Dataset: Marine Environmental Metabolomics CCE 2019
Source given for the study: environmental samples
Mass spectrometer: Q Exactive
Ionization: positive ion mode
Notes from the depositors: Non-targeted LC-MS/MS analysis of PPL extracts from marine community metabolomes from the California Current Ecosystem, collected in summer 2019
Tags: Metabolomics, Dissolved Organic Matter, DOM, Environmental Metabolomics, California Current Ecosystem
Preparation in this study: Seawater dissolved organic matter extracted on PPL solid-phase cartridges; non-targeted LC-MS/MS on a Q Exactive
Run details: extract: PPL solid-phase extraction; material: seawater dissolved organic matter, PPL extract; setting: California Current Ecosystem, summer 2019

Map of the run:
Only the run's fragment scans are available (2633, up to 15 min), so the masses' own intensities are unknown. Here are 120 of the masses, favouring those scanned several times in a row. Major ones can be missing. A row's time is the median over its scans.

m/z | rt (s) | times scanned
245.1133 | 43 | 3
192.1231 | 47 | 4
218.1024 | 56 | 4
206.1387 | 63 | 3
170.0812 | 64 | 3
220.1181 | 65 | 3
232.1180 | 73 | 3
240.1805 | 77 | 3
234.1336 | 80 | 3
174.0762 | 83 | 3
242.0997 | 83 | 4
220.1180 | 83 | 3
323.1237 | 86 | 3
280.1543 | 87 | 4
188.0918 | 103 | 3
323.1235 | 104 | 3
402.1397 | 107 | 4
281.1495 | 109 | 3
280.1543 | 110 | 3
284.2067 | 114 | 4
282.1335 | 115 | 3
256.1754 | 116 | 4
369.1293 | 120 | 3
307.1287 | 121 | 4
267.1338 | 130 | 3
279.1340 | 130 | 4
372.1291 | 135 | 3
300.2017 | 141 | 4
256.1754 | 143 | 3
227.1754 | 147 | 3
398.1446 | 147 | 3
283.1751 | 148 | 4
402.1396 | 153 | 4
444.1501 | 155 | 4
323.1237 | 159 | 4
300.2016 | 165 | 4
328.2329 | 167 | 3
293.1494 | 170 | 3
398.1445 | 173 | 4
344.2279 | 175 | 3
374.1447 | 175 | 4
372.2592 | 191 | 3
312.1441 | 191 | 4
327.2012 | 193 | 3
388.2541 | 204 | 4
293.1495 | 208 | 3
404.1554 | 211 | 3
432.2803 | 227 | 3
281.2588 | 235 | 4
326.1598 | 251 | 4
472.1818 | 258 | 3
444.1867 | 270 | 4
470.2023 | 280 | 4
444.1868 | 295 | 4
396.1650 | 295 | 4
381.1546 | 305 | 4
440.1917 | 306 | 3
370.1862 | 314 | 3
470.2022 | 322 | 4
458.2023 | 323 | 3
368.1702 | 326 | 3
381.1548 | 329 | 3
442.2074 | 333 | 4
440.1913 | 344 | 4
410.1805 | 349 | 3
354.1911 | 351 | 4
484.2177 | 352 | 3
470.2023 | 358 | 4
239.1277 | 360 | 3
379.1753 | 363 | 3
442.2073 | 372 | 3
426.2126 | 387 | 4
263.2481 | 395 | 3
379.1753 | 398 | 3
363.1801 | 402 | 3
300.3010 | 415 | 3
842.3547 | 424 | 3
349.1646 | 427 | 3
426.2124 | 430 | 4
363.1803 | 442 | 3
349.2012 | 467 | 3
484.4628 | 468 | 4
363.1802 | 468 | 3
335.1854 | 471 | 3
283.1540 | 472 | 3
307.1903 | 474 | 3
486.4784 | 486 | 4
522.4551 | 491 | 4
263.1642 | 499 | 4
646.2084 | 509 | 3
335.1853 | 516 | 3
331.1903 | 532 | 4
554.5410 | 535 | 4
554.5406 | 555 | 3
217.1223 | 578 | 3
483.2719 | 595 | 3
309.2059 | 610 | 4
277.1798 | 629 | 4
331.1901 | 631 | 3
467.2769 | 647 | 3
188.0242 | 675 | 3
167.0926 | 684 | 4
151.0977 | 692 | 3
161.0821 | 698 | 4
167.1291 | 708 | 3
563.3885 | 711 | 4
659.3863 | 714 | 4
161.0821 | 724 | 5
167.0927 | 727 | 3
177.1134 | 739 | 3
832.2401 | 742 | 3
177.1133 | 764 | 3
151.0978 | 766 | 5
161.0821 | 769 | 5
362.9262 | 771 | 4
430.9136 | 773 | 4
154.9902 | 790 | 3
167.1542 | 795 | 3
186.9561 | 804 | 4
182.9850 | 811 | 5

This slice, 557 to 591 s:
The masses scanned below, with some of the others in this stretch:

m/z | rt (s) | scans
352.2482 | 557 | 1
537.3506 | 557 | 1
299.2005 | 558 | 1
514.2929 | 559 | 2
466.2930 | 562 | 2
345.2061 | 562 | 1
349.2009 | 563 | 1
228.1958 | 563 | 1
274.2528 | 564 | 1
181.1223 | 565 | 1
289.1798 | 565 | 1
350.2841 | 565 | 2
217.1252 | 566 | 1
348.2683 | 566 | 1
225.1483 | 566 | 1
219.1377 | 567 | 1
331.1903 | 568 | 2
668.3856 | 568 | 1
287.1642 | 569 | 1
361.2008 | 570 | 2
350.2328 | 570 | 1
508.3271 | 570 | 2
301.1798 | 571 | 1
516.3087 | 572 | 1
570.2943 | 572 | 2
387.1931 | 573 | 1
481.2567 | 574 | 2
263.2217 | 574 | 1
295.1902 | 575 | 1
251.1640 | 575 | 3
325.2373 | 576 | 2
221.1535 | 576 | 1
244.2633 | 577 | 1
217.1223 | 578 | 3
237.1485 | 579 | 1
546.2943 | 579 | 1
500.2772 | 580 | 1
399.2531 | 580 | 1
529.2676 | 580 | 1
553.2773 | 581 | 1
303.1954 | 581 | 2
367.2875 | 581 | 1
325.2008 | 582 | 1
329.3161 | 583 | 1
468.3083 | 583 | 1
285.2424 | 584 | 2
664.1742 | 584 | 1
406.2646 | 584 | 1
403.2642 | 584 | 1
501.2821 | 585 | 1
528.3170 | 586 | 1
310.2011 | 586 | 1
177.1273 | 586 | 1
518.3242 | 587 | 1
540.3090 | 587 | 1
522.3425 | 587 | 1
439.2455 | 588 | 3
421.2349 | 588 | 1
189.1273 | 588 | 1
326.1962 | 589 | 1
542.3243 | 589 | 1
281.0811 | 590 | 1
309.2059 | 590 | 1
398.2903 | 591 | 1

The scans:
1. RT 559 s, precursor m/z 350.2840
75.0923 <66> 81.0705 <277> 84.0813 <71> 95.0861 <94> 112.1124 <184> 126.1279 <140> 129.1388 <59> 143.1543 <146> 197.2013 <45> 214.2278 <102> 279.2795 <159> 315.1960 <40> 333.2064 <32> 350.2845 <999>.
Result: Best ion formula, uncertain: C25H36N+.
Peaks:
  m/z 350.2845 precursor
  m/z 126.1279 C8H16N+
  m/z 112.1124 C7H14N+
  m/z 95.0861 C7H11+
  m/z 84.0813 C5H10N+
  m/z 81.0705 C6H9+
Possible structures for C25H35N [M+H]+ (probability):
  CC1=C2CC34CCC(C)C2(CC1)C3(C)CC#CCC1CCCC12CN2C4: 0.31
  CC1CCC2(C)C(=CCC3C2CCC2(C)C(c4cccnc4)CCC32)C1: 0.05
  not listed: 0.64

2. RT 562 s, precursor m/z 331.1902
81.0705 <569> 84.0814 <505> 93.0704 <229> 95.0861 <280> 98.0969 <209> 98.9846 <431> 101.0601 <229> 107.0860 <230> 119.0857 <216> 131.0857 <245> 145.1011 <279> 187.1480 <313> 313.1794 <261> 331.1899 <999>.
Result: Neutral losses: H2O to 313.1794. Small ions: 145.1011 C11H13+, 131.0857 C10H11+, 119.0857 C9H11+, 107.0860 C8H11+, 101.0601 C5H9O2+, 98.0969 C6H12N+, 95.0861 C7H11+, 93.0704 C7H9+, 84.0814 C5H10N+, 81.0705 C6H9+. Commonly read as 84.0814 (lysine or pipecolate immonium), though other structures fit.

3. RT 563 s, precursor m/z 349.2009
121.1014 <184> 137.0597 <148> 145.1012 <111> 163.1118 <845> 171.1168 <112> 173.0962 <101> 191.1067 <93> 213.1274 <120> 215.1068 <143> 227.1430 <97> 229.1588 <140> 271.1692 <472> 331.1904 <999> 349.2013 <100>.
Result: Ion C20H29O5+, likely [M+H]+ of C20H28O5; structure open.
Peaks:
  m/z 349.2013 precursor
  m/z 271.1692 C18H23O2+ (C2H6O3 lost)
  m/z 229.1588 C16H21O+
  m/z 227.1430 C16H19O+
  m/z 215.1068 C14H15O2+
  m/z 213.1274 C15H17O+
  m/z 191.1067 C12H15O2+
  m/z 173.0962 C12H13O+
  m/z 171.1168 C13H15+
  m/z 163.1118 C11H15O+
  m/z 145.1012 C11H13+
  m/z 137.0597 C8H9O2+
  m/z 121.1014 C9H13+

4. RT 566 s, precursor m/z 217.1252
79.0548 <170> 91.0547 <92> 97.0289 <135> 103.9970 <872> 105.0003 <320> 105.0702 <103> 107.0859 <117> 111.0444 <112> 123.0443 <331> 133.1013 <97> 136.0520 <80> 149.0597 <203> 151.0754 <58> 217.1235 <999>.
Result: Best ion formula, uncertain: C14H17O2+.
Peaks:
  m/z 217.1235 precursor
  m/z 151.0754 C9H11O2+ (C5H6 lost)
  m/z 149.0597 C9H9O2+ (C5H8 lost)
  m/z 123.0443 C7H7O2+ (C7H10 lost)
  m/z 111.0444 C6H7O2+
  m/z 107.0859 C8H11+
  m/z 105.0702 C8H9+
  m/z 97.0289 C5H5O2+
  m/z 91.0547 C7H7+
  m/z 79.0548 C6H7+

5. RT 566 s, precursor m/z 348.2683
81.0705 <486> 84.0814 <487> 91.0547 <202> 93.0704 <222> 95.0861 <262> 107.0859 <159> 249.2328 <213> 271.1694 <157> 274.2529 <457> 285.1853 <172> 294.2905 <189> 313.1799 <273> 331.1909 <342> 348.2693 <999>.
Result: Best ion formula, uncertain: C25H34N+. This ion alone may not settle the call.
Peaks:
  m/z 348.2693 precursor
  m/z 107.0859 C8H11+
  m/z 95.0861 C7H11+
  m/z 93.0704 C7H9+
  m/z 91.0547 C7H7+
  m/z 84.0814 C5H10N+
  m/z 81.0705 C6H9+

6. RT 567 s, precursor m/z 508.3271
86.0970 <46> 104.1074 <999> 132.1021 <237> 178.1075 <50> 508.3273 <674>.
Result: Likely CCC=CCC=CCC=CCC=CCC=CCC(=O)OCC(O)COC(OCC[N+](C)(C)C)C(=O)[O-] or a close isomer (C28H45NO7, [M+H]+).
Peaks:
  m/z 508.3273 precursor
  m/z 178.1075 C7H16NO4+
  m/z 132.1021 C6H14NO2+
  m/z 104.1074 C5H14NO+
  m/z 86.0970 C5H12N+

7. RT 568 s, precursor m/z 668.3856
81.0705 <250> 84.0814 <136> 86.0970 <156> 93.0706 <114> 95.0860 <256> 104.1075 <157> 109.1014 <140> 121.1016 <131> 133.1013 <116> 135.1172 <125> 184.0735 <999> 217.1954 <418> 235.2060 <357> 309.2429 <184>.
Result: Small ions: 135.1172 C10H15+, 121.1016 C9H13+, 109.1014 C8H13+, 104.1075 C5H14NO+, 95.0860 C7H11+, 93.0706 C7H9+, 86.0970 C5H12N+, 84.0814 C5H10N+, 81.0705 C6H9+. Commonly read as 104.1075 (choline), though other structures fit.

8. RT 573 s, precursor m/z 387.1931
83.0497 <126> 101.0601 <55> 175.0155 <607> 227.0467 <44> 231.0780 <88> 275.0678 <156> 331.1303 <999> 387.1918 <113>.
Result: Best ion formula, uncertain: C21H27N2O5+.
Peaks:
  m/z 387.1918 precursor
  m/z 331.1303 C17H19N2O5+ (C4H8 lost)
  m/z 275.0678 C13H11N2O5+
  m/z 231.0780 C12H11N2O3+
  m/z 227.0467 C12H7N2O3+
  m/z 101.0601 C5H9O2+
  m/z 83.0497 C5H7O+

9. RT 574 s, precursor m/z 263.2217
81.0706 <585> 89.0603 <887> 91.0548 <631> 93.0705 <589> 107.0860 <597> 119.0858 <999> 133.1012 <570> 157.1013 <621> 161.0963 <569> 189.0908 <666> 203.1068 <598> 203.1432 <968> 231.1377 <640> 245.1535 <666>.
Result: Composition C14H31O4+; not identified further. A better scan would help confirm this.

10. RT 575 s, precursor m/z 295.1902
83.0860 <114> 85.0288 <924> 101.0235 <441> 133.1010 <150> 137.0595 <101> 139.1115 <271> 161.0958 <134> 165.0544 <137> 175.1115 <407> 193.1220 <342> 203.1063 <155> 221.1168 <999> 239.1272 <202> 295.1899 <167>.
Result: Ion C17H27O4+, likely [M+H]+ of C17H26O4; structure open.
Peaks:
  m/z 295.1899 precursor
  m/z 193.1220 C12H17O2+
  m/z 175.1115 C12H15O+
  m/z 165.0544 C9H9O3+
  m/z 161.0958 C11H13O+
  m/z 139.1115 C9H15O+
  m/z 137.0595 C8H9O2+
  m/z 101.0235 C4H5O3+
  m/z 85.0288 C4H5O2+
  m/z 83.0860 C6H11+

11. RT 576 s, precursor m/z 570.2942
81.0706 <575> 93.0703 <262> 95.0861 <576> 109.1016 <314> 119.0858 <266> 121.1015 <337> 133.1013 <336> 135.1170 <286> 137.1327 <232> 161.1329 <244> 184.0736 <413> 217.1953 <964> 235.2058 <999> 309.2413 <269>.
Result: Small ions: 161.1329 C12H17+, 137.1327 C10H17+, 135.1170 C10H15+, 121.1015 C9H13+, 119.0858 C9H11+, 109.1016 C8H13+, 95.0861 C7H11+, 93.0703 C7H9+, 81.0706 C6H9+. Ranked ion formulas (unconfirmed): C25H48NO11S+, score 0.10.

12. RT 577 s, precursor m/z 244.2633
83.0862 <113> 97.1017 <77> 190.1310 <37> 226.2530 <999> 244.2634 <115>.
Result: Tentatively the lipid SPB 15:0;O (C15H33NO, [M+H]+).
Peaks:
  m/z 244.2634 precursor
  m/z 226.2530 C15H32N+ (H2O lost)
  m/z 97.1017 C7H13+
  m/z 83.0862 C6H11+

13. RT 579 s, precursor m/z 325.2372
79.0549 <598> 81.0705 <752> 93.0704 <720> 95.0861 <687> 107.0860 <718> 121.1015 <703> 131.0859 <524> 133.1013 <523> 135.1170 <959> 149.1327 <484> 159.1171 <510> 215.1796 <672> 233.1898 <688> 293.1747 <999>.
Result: Composition C19H33O4+; not identified further.
Peaks:
  m/z 233.1898 C16H25O+ (C3H8O3 lost)
  m/z 215.1796 C16H23+
  m/z 159.1171 C12H15+
  m/z 149.1327 C11H17+
  m/z 135.1170 C10H15+
  m/z 131.0859 C10H11+
  m/z 121.1015 C9H13+
  m/z 107.0860 C8H11+
  m/z 95.0861 C7H11+
  m/z 93.0704 C7H9+
  m/z 81.0705 C6H9+
  m/z 79.0549 C6H7+

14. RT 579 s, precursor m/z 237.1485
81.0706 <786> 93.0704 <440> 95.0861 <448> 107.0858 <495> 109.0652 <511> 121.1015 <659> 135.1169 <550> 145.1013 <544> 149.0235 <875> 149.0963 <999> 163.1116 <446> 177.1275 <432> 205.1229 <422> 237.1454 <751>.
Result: Neutral losses: CH4O to 205.1229, C2H4O2 to 177.1275. Small ions: 149.0963 C10H13O+, 145.1013 C11H13+, 135.1169 C10H15+, 121.1015 C9H13+, 109.0652 C7H9O+, 107.0858 C8H11+, 95.0861 C7H11+, 93.0704 C7H9+, 81.0706 C6H9+.

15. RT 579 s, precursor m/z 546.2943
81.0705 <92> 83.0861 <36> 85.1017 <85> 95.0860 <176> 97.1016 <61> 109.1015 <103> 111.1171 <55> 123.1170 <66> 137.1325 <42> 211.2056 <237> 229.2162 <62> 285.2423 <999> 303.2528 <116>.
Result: Tentatively the lipid SQMG 14:0 (C23H44O11S, [M+NH4]+).
Peaks:
  m/z 285.2423 C17H33O3+
  m/z 229.2162 C14H29O2+
  m/z 211.2056 C14H27O+
  m/z 137.1325 C10H17+
  m/z 123.1170 C9H15+
  m/z 111.1171 C8H15+
  m/z 109.1015 C8H13+
  m/z 97.1016 C7H13+
  m/z 95.0860 C7H11+
  m/z 85.1017 C6H13+
  m/z 81.0705 C6H9+

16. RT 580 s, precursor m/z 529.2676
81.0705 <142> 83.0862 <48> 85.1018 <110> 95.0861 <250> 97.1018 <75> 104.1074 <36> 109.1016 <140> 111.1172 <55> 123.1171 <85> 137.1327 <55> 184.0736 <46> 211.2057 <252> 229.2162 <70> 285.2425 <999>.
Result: Comes out with scan 15, and together they fit one molecule, C23H44O11S, as [M+NH4]+ there and [M+H]+ here. Likely the lipid SQMG 14:0 (C23H44O11S, [M+H]+).
Peaks:
  m/z 285.2425 C17H33O3+
  m/z 229.2162 C14H29O2+
  m/z 211.2057 C14H27O+
  m/z 137.1327 C10H17+
  m/z 123.1171 C9H15+
  m/z 111.1172 C8H15+
  m/z 109.1016 C8H13+
  m/z 97.1018 C7H13+
  m/z 95.0861 C7H11+
  m/z 85.1018 C6H13+
  m/z 83.0862 C6H11+
  m/z 81.0705 C6H9+

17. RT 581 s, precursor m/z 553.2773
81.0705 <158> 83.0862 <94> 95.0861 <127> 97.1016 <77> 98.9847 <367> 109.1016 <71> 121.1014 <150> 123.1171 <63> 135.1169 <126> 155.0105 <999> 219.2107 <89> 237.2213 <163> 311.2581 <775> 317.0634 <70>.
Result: Tentatively the lipid LPI 16:1 (C25H47O12P, [M+H-H2O]+).
Peaks:
  m/z 317.0634 C9H18O10P+
  m/z 311.2581 C19H35O3+
  m/z 237.2213 C16H29O+
  m/z 219.2107 C16H27+
  m/z 155.0105 C3H8O5P+
  m/z 135.1169 C10H15+
  m/z 123.1171 C9H15+
  m/z 121.1014 C9H13+
  m/z 109.1016 C8H13+
  m/z 98.9847 H4O4P+
  m/z 97.1016 C7H13+
  m/z 95.0861 C7H11+
  m/z 83.0862 C6H11+
  m/z 81.0705 C6H9+

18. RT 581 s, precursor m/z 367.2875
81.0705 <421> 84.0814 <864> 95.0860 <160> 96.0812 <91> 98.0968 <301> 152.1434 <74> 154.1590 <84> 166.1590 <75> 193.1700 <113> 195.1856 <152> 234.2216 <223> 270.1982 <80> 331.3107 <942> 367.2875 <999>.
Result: Neutral losses: HCl to 331.3107. Small ions: 154.1590 C10H20N+, 152.1434 C10H18N+, 98.0968 C6H12N+, 96.0812 C6H10N+, 95.0860 C7H11+, 84.0814 C5H10N+, 81.0705 C6H9+. Commonly read as 84.0814 (lysine or pipecolate immonium), though other structures fit.

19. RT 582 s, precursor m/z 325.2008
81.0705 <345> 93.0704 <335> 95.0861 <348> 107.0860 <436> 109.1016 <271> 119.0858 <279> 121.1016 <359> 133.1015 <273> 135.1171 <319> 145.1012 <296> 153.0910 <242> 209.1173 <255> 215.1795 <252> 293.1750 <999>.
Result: Ion C18H29O5+, likely [M+H]+ of C18H28O5; structure open.
Peaks:
  m/z 293.1750 C17H25O4+ (CH4O lost)
  m/z 215.1795 C16H23+
  m/z 209.1173 C12H17O3+
  m/z 153.0910 C9H13O2+
  m/z 145.1012 C11H13+
  m/z 135.1171 C10H15+
  m/z 121.1016 C9H13+
  m/z 119.0858 C9H11+
  m/z 109.1016 C8H13+
  m/z 107.0860 C8H11+
  m/z 95.0861 C7H11+
  m/z 93.0704 C7H9+
  m/z 81.0705 C6H9+

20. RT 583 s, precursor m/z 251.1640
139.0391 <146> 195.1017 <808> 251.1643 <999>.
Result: [M+H]+ of C15H22O3; best candidate, uncertain: 3,5-Di-Tert-Butyl-4-Hydroxybenzoic Acid, CC(C)(C)c1cc(C(=O)O)cc(C(C)(C)C)c1O. Likely class: Benzene and substituted derivatives.
Peaks:
  m/z 251.1643 precursor
  m/z 195.1017 C11H15O3+ (C4H8 lost)
  m/z 139.0391 C7H7O3+
Possible structures for C15H22O3 [M+H]+ (probability):
  3,5-Di-Tert-Butyl-4-Hydroxybenzoic Acid, CC(C)(C)c1cc(C(=O)O)cc(C(C)(C)C)c1O: 0.56
  not listed: 0.44

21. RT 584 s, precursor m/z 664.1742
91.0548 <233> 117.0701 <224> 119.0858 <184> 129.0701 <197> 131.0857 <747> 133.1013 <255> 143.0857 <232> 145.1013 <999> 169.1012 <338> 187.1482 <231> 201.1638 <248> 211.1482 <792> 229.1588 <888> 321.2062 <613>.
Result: Small ions: 169.1012 C13H13+, 145.1013 C11H13+, 143.0857 C11H11+, 131.0857 C10H11+, 129.0701 C10H9+, 119.0858 C9H11+, 117.0701 C9H9+, 91.0548 C7H7+. Commonly read as 91.0548 (benzyl or tropylium), though other structures fit.

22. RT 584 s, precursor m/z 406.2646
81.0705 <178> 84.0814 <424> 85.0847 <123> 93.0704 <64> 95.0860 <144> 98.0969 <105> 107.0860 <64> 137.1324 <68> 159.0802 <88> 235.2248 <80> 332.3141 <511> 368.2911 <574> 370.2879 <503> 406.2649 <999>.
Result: Small ions: 107.0860 C8H11+, 98.0969 C6H12N+, 95.0860 C7H11+, 93.0704 C7H9+, 84.0814 C5H10N+, 81.0705 C6H9+. Commonly read as 84.0814 (lysine or pipecolate immonium), though other structures fit.

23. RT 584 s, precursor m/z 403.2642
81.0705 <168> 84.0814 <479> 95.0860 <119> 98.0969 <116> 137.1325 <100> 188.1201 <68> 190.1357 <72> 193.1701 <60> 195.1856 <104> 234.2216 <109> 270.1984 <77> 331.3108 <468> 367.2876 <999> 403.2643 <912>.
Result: Neutral losses: HCl to 367.2876. Small ions: 137.1325 C10H17+, 98.0969 C6H12N+, 95.0860 C7H11+, 84.0814 C5H10N+, 81.0705 C6H9+. Commonly read as 84.0814 (lysine or pipecolate immonium), though other structures fit.

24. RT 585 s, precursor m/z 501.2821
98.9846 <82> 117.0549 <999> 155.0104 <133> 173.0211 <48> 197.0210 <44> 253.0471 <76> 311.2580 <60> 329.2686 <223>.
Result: Tentatively the lipid LPG 16:0;O (C22H45O10P, [M+H]+).
Peaks:
  m/z 253.0471 C8H14O7P+
  m/z 197.0210 C5H10O6P+
  m/z 173.0211 C3H10O6P+
  m/z 155.0104 C3H8O5P+
  m/z 117.0549 C5H9O3+
  m/z 98.9846 H4O4P+

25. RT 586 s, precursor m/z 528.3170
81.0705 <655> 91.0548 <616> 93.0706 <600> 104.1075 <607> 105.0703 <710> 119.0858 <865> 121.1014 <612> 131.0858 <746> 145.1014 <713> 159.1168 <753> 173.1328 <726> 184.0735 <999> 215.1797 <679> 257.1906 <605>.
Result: Small ions: 173.1328 C13H17+, 159.1168 C12H15+, 145.1014 C11H13+, 131.0858 C10H11+, 121.1014 C9H13+, 119.0858 C9H11+, 105.0703 C8H9+, 104.1075 C5H14NO+, 93.0706 C7H9+, 91.0548 C7H7+, 81.0705 C6H9+. Commonly read as 104.1075 (choline), 91.0548 (benzyl or tropylium), though other structures fit.

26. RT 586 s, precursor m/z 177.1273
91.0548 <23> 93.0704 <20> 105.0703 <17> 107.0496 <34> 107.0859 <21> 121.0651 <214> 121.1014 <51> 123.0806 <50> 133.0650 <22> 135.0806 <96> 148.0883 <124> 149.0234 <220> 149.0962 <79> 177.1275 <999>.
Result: Composition C12H17O+; not identified further.
Peaks:
  m/z 177.1275 precursor
  m/z 149.0962 C10H13O+ (C2H4 lost)
  m/z 148.0883 C10H12O+•
  m/z 135.0806 C9H11O+ (C3H6 lost)
  m/z 133.0650 C9H9O+ (C3H8 lost)
  m/z 123.0806 C8H11O+ (C4H6 lost)
  m/z 121.1014 C9H13+ (C3H4O lost)
  m/z 121.0651 C8H9O+ (C4H8 lost)
  m/z 107.0859 C8H11+ (C4H6O lost)
  m/z 107.0496 C7H7O+ (C5H10 lost)
  m/z 105.0703 C8H9+ (C4H8O lost)
  m/z 93.0704 C7H9+ (C5H8O lost)
  m/z 91.0548 C7H7+ (C5H10O lost)

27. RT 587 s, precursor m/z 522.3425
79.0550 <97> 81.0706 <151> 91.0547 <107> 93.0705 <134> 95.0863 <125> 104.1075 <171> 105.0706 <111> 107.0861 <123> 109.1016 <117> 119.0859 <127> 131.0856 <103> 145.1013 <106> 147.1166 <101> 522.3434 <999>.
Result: Small ions: 145.1013 C11H13+, 131.0856 C10H11+, 119.0859 C9H11+, 109.1016 C8H13+, 107.0861 C8H11+, 105.0706 C8H9+, 104.1075 C5H14NO+, 95.0863 C7H11+, 93.0705 C7H9+, 91.0547 C7H7+. Commonly read as 104.1075 (choline), 91.0547 (benzyl or tropylium), though other structures fit.

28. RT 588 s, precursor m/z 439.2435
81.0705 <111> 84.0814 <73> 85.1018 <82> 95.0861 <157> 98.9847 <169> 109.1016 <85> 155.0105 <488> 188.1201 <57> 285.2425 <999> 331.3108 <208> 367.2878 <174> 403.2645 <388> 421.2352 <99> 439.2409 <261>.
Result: Small ions: 109.1016 C8H13+, 95.0861 C7H11+, 85.1018 C6H13+, 84.0814 C5H10N+, 81.0705 C6H9+.

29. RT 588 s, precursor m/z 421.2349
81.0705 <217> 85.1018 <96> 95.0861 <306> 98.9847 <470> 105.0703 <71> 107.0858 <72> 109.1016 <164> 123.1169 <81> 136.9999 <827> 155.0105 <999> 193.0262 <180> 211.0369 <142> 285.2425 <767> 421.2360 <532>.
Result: Tentatively the lipid LPG 14:0 (C20H41O9P, [M+H-2H2O]+).
Peaks:
  m/z 421.2360 precursor
  m/z 285.2425 C17H33O3+
  m/z 211.0369 C6H12O6P+
  m/z 193.0262 C6H10O5P+
  m/z 155.0105 C3H8O5P+
  m/z 136.9999 C3H6O4P+
  m/z 123.1169 C9H15+
  m/z 109.1016 C8H13+
  m/z 107.0858 C8H11+
  m/z 105.0703 C8H9+
  m/z 98.9847 H4O4P+
  m/z 95.0861 C7H11+
  m/z 85.1018 C6H13+
  m/z 81.0705 C6H9+

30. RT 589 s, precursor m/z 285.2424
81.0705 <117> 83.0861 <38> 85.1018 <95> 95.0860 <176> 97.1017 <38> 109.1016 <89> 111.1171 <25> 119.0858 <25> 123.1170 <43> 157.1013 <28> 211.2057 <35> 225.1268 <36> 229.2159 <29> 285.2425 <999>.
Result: Composition C17H33O3+; not identified further.
Peaks:
  m/z 285.2425 precursor
  m/z 229.2159 C14H29O2+ (C3H4O lost)
  m/z 211.2057 C14H27O+ (C3H6O2 lost)
  m/z 123.1170 C9H15+
  m/z 119.0858 C9H11+
  m/z 111.1171 C8H15+
  m/z 109.1016 C8H13+
  m/z 97.1017 C7H13+
  m/z 95.0860 C7H11+
  m/z 85.1018 C6H13+
  m/z 83.0861 C6H11+
  m/z 81.0705 C6H9+

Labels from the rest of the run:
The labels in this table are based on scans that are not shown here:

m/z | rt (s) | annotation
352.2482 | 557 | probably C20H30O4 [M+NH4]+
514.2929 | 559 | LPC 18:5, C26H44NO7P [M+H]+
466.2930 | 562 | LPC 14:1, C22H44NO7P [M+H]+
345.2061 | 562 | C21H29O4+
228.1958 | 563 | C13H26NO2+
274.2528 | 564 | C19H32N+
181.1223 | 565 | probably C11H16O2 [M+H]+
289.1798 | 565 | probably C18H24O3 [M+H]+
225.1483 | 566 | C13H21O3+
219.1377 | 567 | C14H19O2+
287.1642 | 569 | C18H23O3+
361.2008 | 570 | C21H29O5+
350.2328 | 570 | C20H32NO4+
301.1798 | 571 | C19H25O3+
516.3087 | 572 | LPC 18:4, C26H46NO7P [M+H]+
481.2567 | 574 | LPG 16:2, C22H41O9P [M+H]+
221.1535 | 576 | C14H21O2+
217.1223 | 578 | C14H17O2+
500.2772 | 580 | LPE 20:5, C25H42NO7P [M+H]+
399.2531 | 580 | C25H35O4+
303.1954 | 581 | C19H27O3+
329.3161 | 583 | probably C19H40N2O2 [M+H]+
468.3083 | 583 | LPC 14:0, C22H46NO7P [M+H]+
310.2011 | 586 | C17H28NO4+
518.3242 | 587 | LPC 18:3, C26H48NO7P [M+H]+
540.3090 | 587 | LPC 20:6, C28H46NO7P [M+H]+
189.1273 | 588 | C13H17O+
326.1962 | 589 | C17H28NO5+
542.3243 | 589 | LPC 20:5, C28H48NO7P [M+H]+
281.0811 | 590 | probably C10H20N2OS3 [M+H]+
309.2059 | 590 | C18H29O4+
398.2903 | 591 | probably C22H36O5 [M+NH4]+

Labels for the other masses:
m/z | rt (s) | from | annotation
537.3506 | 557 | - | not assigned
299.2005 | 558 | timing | probably [M+H-2H2O]+ of the molecule that gives 352.2482 (C20H30O4)
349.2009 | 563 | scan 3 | probably C20H28O5 [M+H]+
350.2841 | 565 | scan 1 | tentatively C25H36N+
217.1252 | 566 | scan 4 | tentatively C14H17O2+
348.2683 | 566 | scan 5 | tentatively C25H34N+
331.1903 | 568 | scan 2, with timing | probably [M+H-H2O]+ of the molecule that gives 349.2009 (C20H28O5)
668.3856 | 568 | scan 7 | not assigned
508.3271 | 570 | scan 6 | likely CCC=CCC=CCC=CCC=CCC=CCC(=O)OCC(O)COC(OCC[N+](C)(C)C)C(=O)[O-] or an isomer, C28H45NO7 [M+H]+
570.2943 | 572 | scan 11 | not assigned
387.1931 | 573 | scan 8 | tentatively C21H27N2O5+
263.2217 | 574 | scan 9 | probably C14H31O4+
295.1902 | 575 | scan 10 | probably C17H26O4 [M+H]+
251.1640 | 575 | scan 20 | tentatively 3,5-Di-Tert-Butyl-4-Hydroxybenzoic Acid, C15H22O3 [M+H]+, usually a lab contaminant
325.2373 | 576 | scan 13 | C19H33O4+
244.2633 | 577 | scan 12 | tentatively SPB 15:0;O, C15H33NO [M+H]+
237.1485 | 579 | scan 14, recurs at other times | not assigned (perhaps background, or a peak's tail)
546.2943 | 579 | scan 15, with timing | probably [M+NH4]+ of the molecule that gives 529.2676 (likely SQMG 14:0)
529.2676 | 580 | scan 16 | likely SQMG 14:0, C23H44O11S [M+H]+
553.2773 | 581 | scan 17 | tentatively LPI 16:1, C25H47O12P [M+H-H2O]+
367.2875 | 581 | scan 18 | not assigned
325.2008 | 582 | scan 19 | probably C18H28O5 [M+H]+
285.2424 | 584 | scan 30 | C17H33O3+
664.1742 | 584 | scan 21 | not assigned
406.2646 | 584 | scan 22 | not assigned
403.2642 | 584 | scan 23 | not assigned
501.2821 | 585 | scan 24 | tentatively LPG 16:0;O, C22H45O10P [M+H]+
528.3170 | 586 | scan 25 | not assigned
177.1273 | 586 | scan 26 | C12H17O+
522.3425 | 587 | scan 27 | not assigned
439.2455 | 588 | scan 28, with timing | probably [M+H-H2O]+ of the molecule that gives 421.2349 (tentatively LPG 14:0)
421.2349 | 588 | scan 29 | tentatively LPG 14:0, C20H41O9P [M+H-2H2O]+

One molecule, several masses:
- At 557 s, 2 masses probably come from one molecule, C20H30O4: 352.2482 [M+NH4]+ and 299.2005 [M+H-2H2O]+.
- At 563 s, 2 masses probably come from one molecule, C20H28O5: 349.2009 [M+H]+ and 331.1903 [M+H-H2O]+.
- At 580 s, 2 masses probably come from one molecule, likely SQMG 14:0 (C23H44O11S): 529.2676 [M+H]+ and 546.2943 [M+NH4]+.
- At 588 s, 2 masses probably come from one molecule, tentatively LPG 14:0 (C20H41O9P): 421.2349 [M+H-2H2O]+ and 439.2455 [M+H-H2O]+.